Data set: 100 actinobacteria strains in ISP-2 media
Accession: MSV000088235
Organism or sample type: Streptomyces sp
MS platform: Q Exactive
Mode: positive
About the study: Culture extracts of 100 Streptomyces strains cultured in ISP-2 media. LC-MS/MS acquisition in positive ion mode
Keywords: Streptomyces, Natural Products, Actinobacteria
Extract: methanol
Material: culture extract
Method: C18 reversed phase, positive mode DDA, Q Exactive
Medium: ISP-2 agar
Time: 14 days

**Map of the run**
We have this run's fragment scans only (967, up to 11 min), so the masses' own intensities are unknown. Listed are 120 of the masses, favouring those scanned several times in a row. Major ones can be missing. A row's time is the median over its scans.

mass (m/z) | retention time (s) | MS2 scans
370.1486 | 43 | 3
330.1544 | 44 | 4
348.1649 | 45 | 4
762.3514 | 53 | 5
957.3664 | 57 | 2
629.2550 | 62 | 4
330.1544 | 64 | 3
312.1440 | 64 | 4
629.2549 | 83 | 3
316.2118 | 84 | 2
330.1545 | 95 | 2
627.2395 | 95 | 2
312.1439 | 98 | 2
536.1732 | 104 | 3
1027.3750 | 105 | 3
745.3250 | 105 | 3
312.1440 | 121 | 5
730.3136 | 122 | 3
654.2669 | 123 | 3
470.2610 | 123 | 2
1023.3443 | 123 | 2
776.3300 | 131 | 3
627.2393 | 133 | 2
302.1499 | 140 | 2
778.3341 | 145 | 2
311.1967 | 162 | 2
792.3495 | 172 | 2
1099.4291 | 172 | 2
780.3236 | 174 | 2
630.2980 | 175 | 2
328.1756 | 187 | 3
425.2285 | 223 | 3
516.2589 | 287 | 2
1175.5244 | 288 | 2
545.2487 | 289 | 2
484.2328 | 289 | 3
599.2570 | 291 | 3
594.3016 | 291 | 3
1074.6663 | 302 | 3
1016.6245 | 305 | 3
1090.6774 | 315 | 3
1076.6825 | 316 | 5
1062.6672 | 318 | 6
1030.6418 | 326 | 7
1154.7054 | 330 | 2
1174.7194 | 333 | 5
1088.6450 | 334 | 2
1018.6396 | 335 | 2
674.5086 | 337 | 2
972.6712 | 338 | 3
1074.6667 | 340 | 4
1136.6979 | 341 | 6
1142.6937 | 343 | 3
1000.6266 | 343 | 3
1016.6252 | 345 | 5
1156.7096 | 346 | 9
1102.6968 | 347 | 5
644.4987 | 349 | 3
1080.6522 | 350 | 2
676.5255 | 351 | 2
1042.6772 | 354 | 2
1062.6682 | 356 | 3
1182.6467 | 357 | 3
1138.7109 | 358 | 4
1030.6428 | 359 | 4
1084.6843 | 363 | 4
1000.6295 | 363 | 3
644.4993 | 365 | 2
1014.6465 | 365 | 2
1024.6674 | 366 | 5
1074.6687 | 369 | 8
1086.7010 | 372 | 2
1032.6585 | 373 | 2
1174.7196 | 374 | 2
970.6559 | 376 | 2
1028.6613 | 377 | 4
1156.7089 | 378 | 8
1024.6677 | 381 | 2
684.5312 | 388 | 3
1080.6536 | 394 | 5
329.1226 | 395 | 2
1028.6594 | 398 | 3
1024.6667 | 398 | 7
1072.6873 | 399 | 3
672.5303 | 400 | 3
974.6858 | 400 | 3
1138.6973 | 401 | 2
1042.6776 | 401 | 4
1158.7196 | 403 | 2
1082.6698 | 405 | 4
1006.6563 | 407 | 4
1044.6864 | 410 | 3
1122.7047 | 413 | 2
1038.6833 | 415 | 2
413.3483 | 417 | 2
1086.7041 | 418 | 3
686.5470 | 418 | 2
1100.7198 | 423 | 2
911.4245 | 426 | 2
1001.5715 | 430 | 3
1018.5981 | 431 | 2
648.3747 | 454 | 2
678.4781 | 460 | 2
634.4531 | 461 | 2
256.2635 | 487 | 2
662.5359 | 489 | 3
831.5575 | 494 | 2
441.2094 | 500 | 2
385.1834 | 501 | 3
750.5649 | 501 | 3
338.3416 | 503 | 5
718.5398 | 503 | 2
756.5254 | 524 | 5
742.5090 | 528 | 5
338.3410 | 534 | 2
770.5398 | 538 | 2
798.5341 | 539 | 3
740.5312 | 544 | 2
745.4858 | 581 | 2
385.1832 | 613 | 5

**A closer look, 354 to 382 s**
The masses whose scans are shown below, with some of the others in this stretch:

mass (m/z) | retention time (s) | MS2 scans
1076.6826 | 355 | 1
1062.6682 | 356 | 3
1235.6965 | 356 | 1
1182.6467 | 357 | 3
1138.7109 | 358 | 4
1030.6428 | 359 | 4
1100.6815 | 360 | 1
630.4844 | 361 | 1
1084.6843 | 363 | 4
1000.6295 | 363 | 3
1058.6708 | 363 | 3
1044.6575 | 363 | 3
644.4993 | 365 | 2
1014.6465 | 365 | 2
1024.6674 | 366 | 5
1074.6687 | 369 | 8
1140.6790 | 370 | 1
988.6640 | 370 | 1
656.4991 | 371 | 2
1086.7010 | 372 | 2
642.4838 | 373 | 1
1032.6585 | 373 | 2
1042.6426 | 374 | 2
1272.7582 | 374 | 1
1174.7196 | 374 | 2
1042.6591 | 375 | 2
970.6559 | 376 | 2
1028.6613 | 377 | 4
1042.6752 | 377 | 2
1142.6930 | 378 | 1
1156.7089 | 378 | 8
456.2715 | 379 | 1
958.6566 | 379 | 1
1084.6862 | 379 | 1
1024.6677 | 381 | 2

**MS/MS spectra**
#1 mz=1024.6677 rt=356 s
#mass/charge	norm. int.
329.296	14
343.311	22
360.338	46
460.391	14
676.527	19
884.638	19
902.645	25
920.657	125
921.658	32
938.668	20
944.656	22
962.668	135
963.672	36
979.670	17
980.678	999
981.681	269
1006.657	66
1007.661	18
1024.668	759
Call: Likely formula C54H93N3O15 ([M+H]+, ion C54H94N3O15+). Confidence 0.71.
Annotated peaks:
  1024.668: C54H94N3O15+ precursor
  1006.657: C54H92N3O14+ loss of H2O
  980.678: C53H94N3O13+ loss of CO2
  962.668: C53H92N3O12+ loss of CH2O3
  920.657: C51H90N3O11+
  360.338: C23H42N3+

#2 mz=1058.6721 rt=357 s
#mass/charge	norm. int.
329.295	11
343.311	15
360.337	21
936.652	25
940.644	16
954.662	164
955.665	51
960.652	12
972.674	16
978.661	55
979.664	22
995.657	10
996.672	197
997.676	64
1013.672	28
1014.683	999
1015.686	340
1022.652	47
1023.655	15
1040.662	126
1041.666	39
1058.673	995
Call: Likely Niphithricin A, Copiamycin, CNC(=N)NCCCC=CCCCC(C)CC(C)C1OC(=O)C=CC(C)C(O)CC(O)C(C)C(O)CCC(C)C(O)CC2(O)OC(CC(OC(=O)CC(=O)O)CC(O)CC(O)C(C)C(O)C=CC1C)CC(O)C2O or a close isomer (C54H95N3O17, [M+H]+). Confidence 0.77. Likely class: Macrolides and analogues.
Candidates for C54H95N3O17 [M+H]+, with the chance of each:
  Niphithricin A, Copiamycin, CNC(=N)NCCCC=CCCCC(C)CC(C)C1OC(=O)C=CC(C)C(O)CC(O)C(C)C(O)CCC(C)C(O)CC2(O)OC(CC(OC(=O)CC(=O)O)CC(O)CC(O)C(C)C(O)C=CC1C)CC(O)C2O (0.36)
  other (0.64)
Annotated peaks:
  1058.673: C54H96N3O17+ precursor
  1040.662: C54H94N3O16+ loss of H2O
  1022.652: C54H92N3O15+ loss of 2 H2O
  1014.683: C53H96N3O15+ loss of CO2
  996.672: C53H94N3O14+ loss of CH2O3
  978.661: C53H92N3O13+ loss of CH4O4
  954.662: C51H92N3O13+

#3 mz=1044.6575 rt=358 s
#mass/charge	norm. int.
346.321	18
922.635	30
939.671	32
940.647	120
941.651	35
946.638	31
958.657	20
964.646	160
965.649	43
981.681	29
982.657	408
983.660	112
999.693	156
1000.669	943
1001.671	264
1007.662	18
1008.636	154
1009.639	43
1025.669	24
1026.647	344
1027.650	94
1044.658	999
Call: [M+H]+ of C53H93N3O17; a weak lead is Neocopiamycin A, CC(CCCC=CCCCNC(=N)N)CC(C)C1OC(=O)C=CC(C)C(O)CC(O)C(C)C(O)CCC(C)C(O)CC2(O)OC(CC(OC(=O)CC(=O)O)CC(O)CC(O)C(C)C(O)C=CC1C)CC(O)C2O or something close to it. Confidence 0.53. Likely class: Macrolides and analogues.
Candidates for C53H93N3O17 [M+H]+, with the chance of each:
  Neocopiamycin A, CC(CCCC=CCCCNC(=N)N)CC(C)C1OC(=O)C=CC(C)C(O)CC(O)C(C)C(O)CCC(C)C(O)CC2(O)OC(CC(OC(=O)CC(=O)O)CC(O)CC(O)C(C)C(O)C=CC1C)CC(O)C2O (0.45)
  CNC(=N)NCCCC=CCCCC(C)CC(C)C1CC=CC(O)C(C)C(O)CC(O)CC(OC(=O)CC(=O)O)CC2CC(O)C(O)C(O)(CC(O)C(C)CCC(O)C(C)C(O)CC(O)C(C)C=CC(=O)O1)O2 (in silico) (0.03)
  other (0.52)
Annotated peaks:
  1044.658: C53H94N3O17+ precursor
  1026.647: C53H92N3O16+ loss of H2O
  1008.636: C53H90N3O15+ loss of 2 H2O
  1000.669: C52H94N3O15+ loss of CO2
  982.657: C52H92N3O14+ loss of CH2O3
  964.646: C52H90N3O13+ loss of CH4O4
  940.647: C50H90N3O13+

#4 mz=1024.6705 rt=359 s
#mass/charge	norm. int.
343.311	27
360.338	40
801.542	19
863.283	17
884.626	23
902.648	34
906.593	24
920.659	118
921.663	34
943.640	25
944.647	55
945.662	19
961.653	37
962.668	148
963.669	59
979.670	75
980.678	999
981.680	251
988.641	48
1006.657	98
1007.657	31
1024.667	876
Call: Likely formula C54H93N3O15 ([M+H]+, ion C54H94N3O15+). Confidence 0.71.
Annotated peaks:
  1024.667: C54H94N3O15+ precursor
  1006.657: C54H92N3O14+ loss of H2O
  980.678: C53H94N3O13+ loss of CO2
  962.668: C53H92N3O12+ loss of CH2O3
  920.659: C51H90N3O11+

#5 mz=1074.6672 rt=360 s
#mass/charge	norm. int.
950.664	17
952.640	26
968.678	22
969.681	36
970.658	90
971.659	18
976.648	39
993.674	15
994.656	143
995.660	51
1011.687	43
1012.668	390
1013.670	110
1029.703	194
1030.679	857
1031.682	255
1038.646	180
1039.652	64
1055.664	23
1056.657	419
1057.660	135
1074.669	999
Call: Tentative composition C54H96N3O18+. Confidence 0.61.
Annotated peaks:
  1074.669: C54H96N3O18+ precursor
  1056.657: C54H94N3O17+ loss of H2O
  1038.646: C54H92N3O16+ loss of 2 H2O
  1030.679: C53H96N3O16+ loss of CO2
  1012.668: C53H94N3O15+ loss of CH2O3
  994.656: C53H92N3O14+ loss of CH4O4
  970.658: C51H92N3O14+

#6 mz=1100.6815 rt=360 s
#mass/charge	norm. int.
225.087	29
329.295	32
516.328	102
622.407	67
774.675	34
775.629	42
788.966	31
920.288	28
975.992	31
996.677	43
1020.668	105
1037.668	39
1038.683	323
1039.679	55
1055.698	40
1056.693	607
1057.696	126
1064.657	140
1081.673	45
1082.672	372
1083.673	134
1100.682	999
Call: Losses from the precursor: H2O to 1082.672, 2 H2O to 1064.657, CO2 to 1056.693. No formula scored well. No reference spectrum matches.

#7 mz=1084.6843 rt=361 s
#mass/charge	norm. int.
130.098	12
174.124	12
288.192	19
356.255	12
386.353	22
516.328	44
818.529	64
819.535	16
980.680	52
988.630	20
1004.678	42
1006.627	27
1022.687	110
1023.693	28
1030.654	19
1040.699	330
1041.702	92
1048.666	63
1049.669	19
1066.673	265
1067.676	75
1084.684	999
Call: Losses from the precursor: H2O to 1066.673, 2 H2O to 1048.666. No formula scored well. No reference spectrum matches.

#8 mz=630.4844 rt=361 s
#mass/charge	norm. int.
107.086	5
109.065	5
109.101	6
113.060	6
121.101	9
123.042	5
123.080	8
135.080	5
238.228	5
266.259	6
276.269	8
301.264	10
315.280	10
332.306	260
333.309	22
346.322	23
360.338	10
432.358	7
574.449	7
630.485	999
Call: Ranked ion formulas (unconfirmed): C37H64N3O5+, score 0.32. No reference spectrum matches.

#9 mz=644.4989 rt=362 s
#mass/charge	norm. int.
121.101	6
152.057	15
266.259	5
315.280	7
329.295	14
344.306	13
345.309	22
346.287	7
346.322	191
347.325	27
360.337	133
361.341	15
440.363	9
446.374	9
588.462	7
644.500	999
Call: Ranked ion formulas (unconfirmed): C38H66N3O5+, score 0.25. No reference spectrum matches.

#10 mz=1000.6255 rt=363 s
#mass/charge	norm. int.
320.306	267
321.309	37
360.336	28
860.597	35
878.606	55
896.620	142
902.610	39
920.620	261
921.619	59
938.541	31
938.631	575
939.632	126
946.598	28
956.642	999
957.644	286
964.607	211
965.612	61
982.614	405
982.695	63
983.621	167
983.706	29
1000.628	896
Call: Losses from the precursor: H2O to 982.614, 2 H2O to 964.607. No formula scored well. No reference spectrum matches.

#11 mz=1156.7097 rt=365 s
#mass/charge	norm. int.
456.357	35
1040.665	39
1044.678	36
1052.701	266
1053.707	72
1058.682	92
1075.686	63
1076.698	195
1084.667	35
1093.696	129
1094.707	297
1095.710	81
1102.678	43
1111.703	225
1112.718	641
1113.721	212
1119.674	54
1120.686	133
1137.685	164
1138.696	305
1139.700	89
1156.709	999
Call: Losses from the precursor: H2O to 1138.696, 2 H2O to 1120.686, CO2 to 1112.718. No formula scored well. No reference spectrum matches.

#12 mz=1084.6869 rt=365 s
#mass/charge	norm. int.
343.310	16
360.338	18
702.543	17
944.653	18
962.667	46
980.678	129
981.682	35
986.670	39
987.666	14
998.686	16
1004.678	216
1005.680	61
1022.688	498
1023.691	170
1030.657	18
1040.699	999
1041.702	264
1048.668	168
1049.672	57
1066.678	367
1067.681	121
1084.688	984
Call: Tentative composition C56H98N3O17+. This ion alone may not settle the call. Confidence 0.57.
Annotated peaks:
  1084.688: C56H98N3O17+ precursor
  1066.678: C56H96N3O16+ loss of H2O
  1048.668: C56H94N3O15+ loss of 2 H2O
  1040.699: C55H98N3O15+ loss of CO2
  1022.688: C55H96N3O14+ loss of CH2O3
  1004.678: C55H94N3O13+ loss of CH4O4
  980.678: C53H94N3O13+
  962.667: C53H92N3O12+

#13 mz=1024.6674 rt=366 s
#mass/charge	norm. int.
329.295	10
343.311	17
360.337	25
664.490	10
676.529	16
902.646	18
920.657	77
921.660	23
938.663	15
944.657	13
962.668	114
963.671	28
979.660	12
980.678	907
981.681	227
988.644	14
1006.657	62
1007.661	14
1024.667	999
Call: Likely formula C54H93N3O15 ([M+H]+, ion C54H94N3O15+). Confidence 0.71.
Annotated peaks:
  1024.667: C54H94N3O15+ precursor
  1006.657: C54H92N3O14+ loss of H2O
  980.678: C53H94N3O13+ loss of CO2
  962.668: C53H92N3O12+ loss of CH2O3
  920.657: C51H90N3O11+

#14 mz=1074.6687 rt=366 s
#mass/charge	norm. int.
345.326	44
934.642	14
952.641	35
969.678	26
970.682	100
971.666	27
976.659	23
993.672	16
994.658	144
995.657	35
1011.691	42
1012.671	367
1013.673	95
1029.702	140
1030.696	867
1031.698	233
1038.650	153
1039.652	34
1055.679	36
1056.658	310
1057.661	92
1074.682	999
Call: Losses from the precursor: H2O to 1056.658, 2 H2O to 1038.650. No formula scored well. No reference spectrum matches.

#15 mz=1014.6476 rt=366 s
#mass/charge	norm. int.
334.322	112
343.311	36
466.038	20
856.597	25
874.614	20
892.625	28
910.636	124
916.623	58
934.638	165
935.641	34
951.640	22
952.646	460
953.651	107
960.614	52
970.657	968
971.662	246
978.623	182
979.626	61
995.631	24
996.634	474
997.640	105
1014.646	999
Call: Losses from the precursor: H2O to 996.634, 2 H2O to 978.623, CO2 to 970.657. No formula scored well. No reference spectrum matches.

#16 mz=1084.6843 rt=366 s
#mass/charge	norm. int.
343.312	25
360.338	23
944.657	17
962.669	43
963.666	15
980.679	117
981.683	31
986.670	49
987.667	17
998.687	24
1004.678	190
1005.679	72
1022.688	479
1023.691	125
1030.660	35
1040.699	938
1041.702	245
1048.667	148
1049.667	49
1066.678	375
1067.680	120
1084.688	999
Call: Losses from the precursor: H2O to 1066.678, 2 H2O to 1048.667. No formula scored well. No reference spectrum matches.

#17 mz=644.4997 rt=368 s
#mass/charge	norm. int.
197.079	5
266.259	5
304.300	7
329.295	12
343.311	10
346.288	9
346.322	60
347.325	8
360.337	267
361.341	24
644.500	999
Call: Ranked ion formulas (unconfirmed): C38H66N3O5+, score 0.21. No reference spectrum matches.

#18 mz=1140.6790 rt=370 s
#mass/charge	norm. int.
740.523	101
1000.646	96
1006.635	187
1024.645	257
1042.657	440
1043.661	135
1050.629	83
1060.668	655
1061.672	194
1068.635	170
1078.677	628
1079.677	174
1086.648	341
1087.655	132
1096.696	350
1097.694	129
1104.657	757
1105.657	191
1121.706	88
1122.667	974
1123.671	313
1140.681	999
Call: Losses from the precursor: H2O to 1122.667, 2 H2O to 1104.657, 3 H2O to 1086.648. No formula scored well. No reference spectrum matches.

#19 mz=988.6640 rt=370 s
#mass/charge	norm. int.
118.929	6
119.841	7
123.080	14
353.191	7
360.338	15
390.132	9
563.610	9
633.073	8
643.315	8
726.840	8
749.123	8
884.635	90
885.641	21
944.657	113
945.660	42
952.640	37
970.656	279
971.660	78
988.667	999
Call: Losses from the precursor: H2O to 970.656, 2 H2O to 952.640. No formula scored well. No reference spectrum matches.

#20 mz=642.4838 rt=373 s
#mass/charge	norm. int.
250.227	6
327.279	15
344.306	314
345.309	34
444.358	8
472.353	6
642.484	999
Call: Ranked ion formulas (unconfirmed): C38H64N3O5+, score 0.26. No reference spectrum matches.

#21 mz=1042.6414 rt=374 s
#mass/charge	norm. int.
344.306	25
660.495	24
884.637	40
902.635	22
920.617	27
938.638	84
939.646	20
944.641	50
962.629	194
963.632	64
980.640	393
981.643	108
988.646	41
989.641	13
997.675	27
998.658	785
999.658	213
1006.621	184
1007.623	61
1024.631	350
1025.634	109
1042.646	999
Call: Losses from the precursor: H2O to 1024.631, 2 H2O to 1006.621. No formula scored well. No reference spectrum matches.

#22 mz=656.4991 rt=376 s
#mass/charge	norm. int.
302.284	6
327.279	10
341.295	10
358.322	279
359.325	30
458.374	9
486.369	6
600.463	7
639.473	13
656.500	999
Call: Ranked ion formulas (unconfirmed): C39H66N3O5+, score 0.77. Under C39H66N3O5+: assigned product ions: 639.473 C39H63N2O5+, 358.322 C23H40N3+. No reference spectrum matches.

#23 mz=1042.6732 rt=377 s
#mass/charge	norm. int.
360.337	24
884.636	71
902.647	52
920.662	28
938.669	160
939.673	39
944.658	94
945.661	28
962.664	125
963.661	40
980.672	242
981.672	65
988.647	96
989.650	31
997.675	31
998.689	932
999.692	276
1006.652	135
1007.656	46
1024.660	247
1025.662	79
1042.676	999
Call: Likely formula C54H95N3O16 ([M+H]+, ion C54H96N3O16+). Confidence 0.93. Likely class: Macrolides and analogues.
Annotated peaks:
  1042.676: C54H96N3O16+ precursor
  1006.652: C54H92N3O14+ loss of 2 H2O
  998.689: C53H96N3O14+ loss of CO2
  988.647: C54H90N3O13+ loss of 3 H2O
  962.664: C53H92N3O12+ loss of CH4O4
  938.669: C51H92N3O12+
  902.647: C51H88N3O10+
  884.636: C51H86N3O9+

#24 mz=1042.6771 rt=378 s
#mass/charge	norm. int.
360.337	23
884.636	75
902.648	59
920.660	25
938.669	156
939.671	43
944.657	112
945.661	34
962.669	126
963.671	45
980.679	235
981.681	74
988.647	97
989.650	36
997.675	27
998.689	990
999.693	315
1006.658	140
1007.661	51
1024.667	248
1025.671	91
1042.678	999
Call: Likely formula C54H95N3O16 ([M+H]+, ion C54H96N3O16+). Confidence 0.93.
Annotated peaks:
  1042.678: C54H96N3O16+ precursor
  1024.667: C54H94N3O15+ loss of H2O
  1006.658: C54H92N3O14+ loss of 2 H2O
  998.689: C53H96N3O14+ loss of CO2
  988.647: C54H90N3O13+ loss of 3 H2O
  980.679: C53H94N3O13+ loss of CH2O3
  962.669: C53H92N3O12+ loss of CH4O4
  944.657: C53H90N3O11+
  938.669: C51H92N3O12+
  884.636: C51H86N3O9+

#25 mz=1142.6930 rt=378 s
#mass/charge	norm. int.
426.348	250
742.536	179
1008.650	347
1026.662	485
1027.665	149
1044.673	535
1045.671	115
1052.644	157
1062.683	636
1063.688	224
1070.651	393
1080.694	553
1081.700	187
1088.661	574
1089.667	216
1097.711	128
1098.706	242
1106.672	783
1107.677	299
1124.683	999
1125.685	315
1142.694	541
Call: Losses from the precursor: H2O to 1124.683, 2 H2O to 1106.672, CO2 to 1098.706, 3 H2O to 1088.661. No formula scored well. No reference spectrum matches.

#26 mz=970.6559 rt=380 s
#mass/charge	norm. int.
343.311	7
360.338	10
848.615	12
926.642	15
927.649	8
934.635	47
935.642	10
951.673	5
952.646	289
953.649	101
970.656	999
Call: Losses from the precursor: H2O to 952.646, 2 H2O to 934.635. No formula scored well. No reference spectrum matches.

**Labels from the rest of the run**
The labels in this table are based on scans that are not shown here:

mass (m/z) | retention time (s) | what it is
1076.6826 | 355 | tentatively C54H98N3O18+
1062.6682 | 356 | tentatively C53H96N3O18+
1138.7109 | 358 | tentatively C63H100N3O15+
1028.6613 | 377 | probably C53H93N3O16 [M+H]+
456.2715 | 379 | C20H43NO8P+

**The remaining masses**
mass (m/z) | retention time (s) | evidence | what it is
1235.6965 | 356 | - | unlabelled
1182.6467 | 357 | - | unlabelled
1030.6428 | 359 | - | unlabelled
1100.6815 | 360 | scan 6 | unlabelled
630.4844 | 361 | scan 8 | unlabelled
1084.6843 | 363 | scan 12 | tentatively C56H98N3O17+
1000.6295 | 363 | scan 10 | unlabelled
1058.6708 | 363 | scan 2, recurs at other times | likely Niphithricin A, Copiamycin or an isomer, C54H95N3O17 [M+H]+ (perhaps background, or a peak's tail)
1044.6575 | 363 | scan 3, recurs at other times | tentatively Neocopiamycin A or an isomer, C53H93N3O17 [M+H]+ (perhaps background, or a peak's tail)
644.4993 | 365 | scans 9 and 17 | unlabelled
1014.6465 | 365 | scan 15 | unlabelled
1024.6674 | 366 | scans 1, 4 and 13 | probably C54H93N3O15 [M+H]+
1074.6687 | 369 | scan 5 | tentatively C54H96N3O18+
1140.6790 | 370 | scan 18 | unlabelled
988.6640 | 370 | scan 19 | unlabelled
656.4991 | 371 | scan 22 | unlabelled
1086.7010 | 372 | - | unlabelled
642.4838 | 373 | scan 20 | unlabelled
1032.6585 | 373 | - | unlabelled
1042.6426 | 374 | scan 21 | unlabelled
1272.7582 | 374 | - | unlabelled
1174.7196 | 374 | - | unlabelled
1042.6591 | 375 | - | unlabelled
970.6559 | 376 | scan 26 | unlabelled
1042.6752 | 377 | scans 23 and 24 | probably C54H95N3O16 [M+H]+
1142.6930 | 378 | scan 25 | unlabelled
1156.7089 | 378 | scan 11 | unlabelled
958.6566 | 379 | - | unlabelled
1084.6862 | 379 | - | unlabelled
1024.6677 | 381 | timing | probably [M+H-H2O]+ of the molecule that gives 1042.6752 (C54H95N3O16)

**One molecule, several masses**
- At 377 s, 2 masses probably come from one molecule, C54H95N3O16: 1042.6752 [M+H]+ and 1024.6677 [M+H-H2O]+.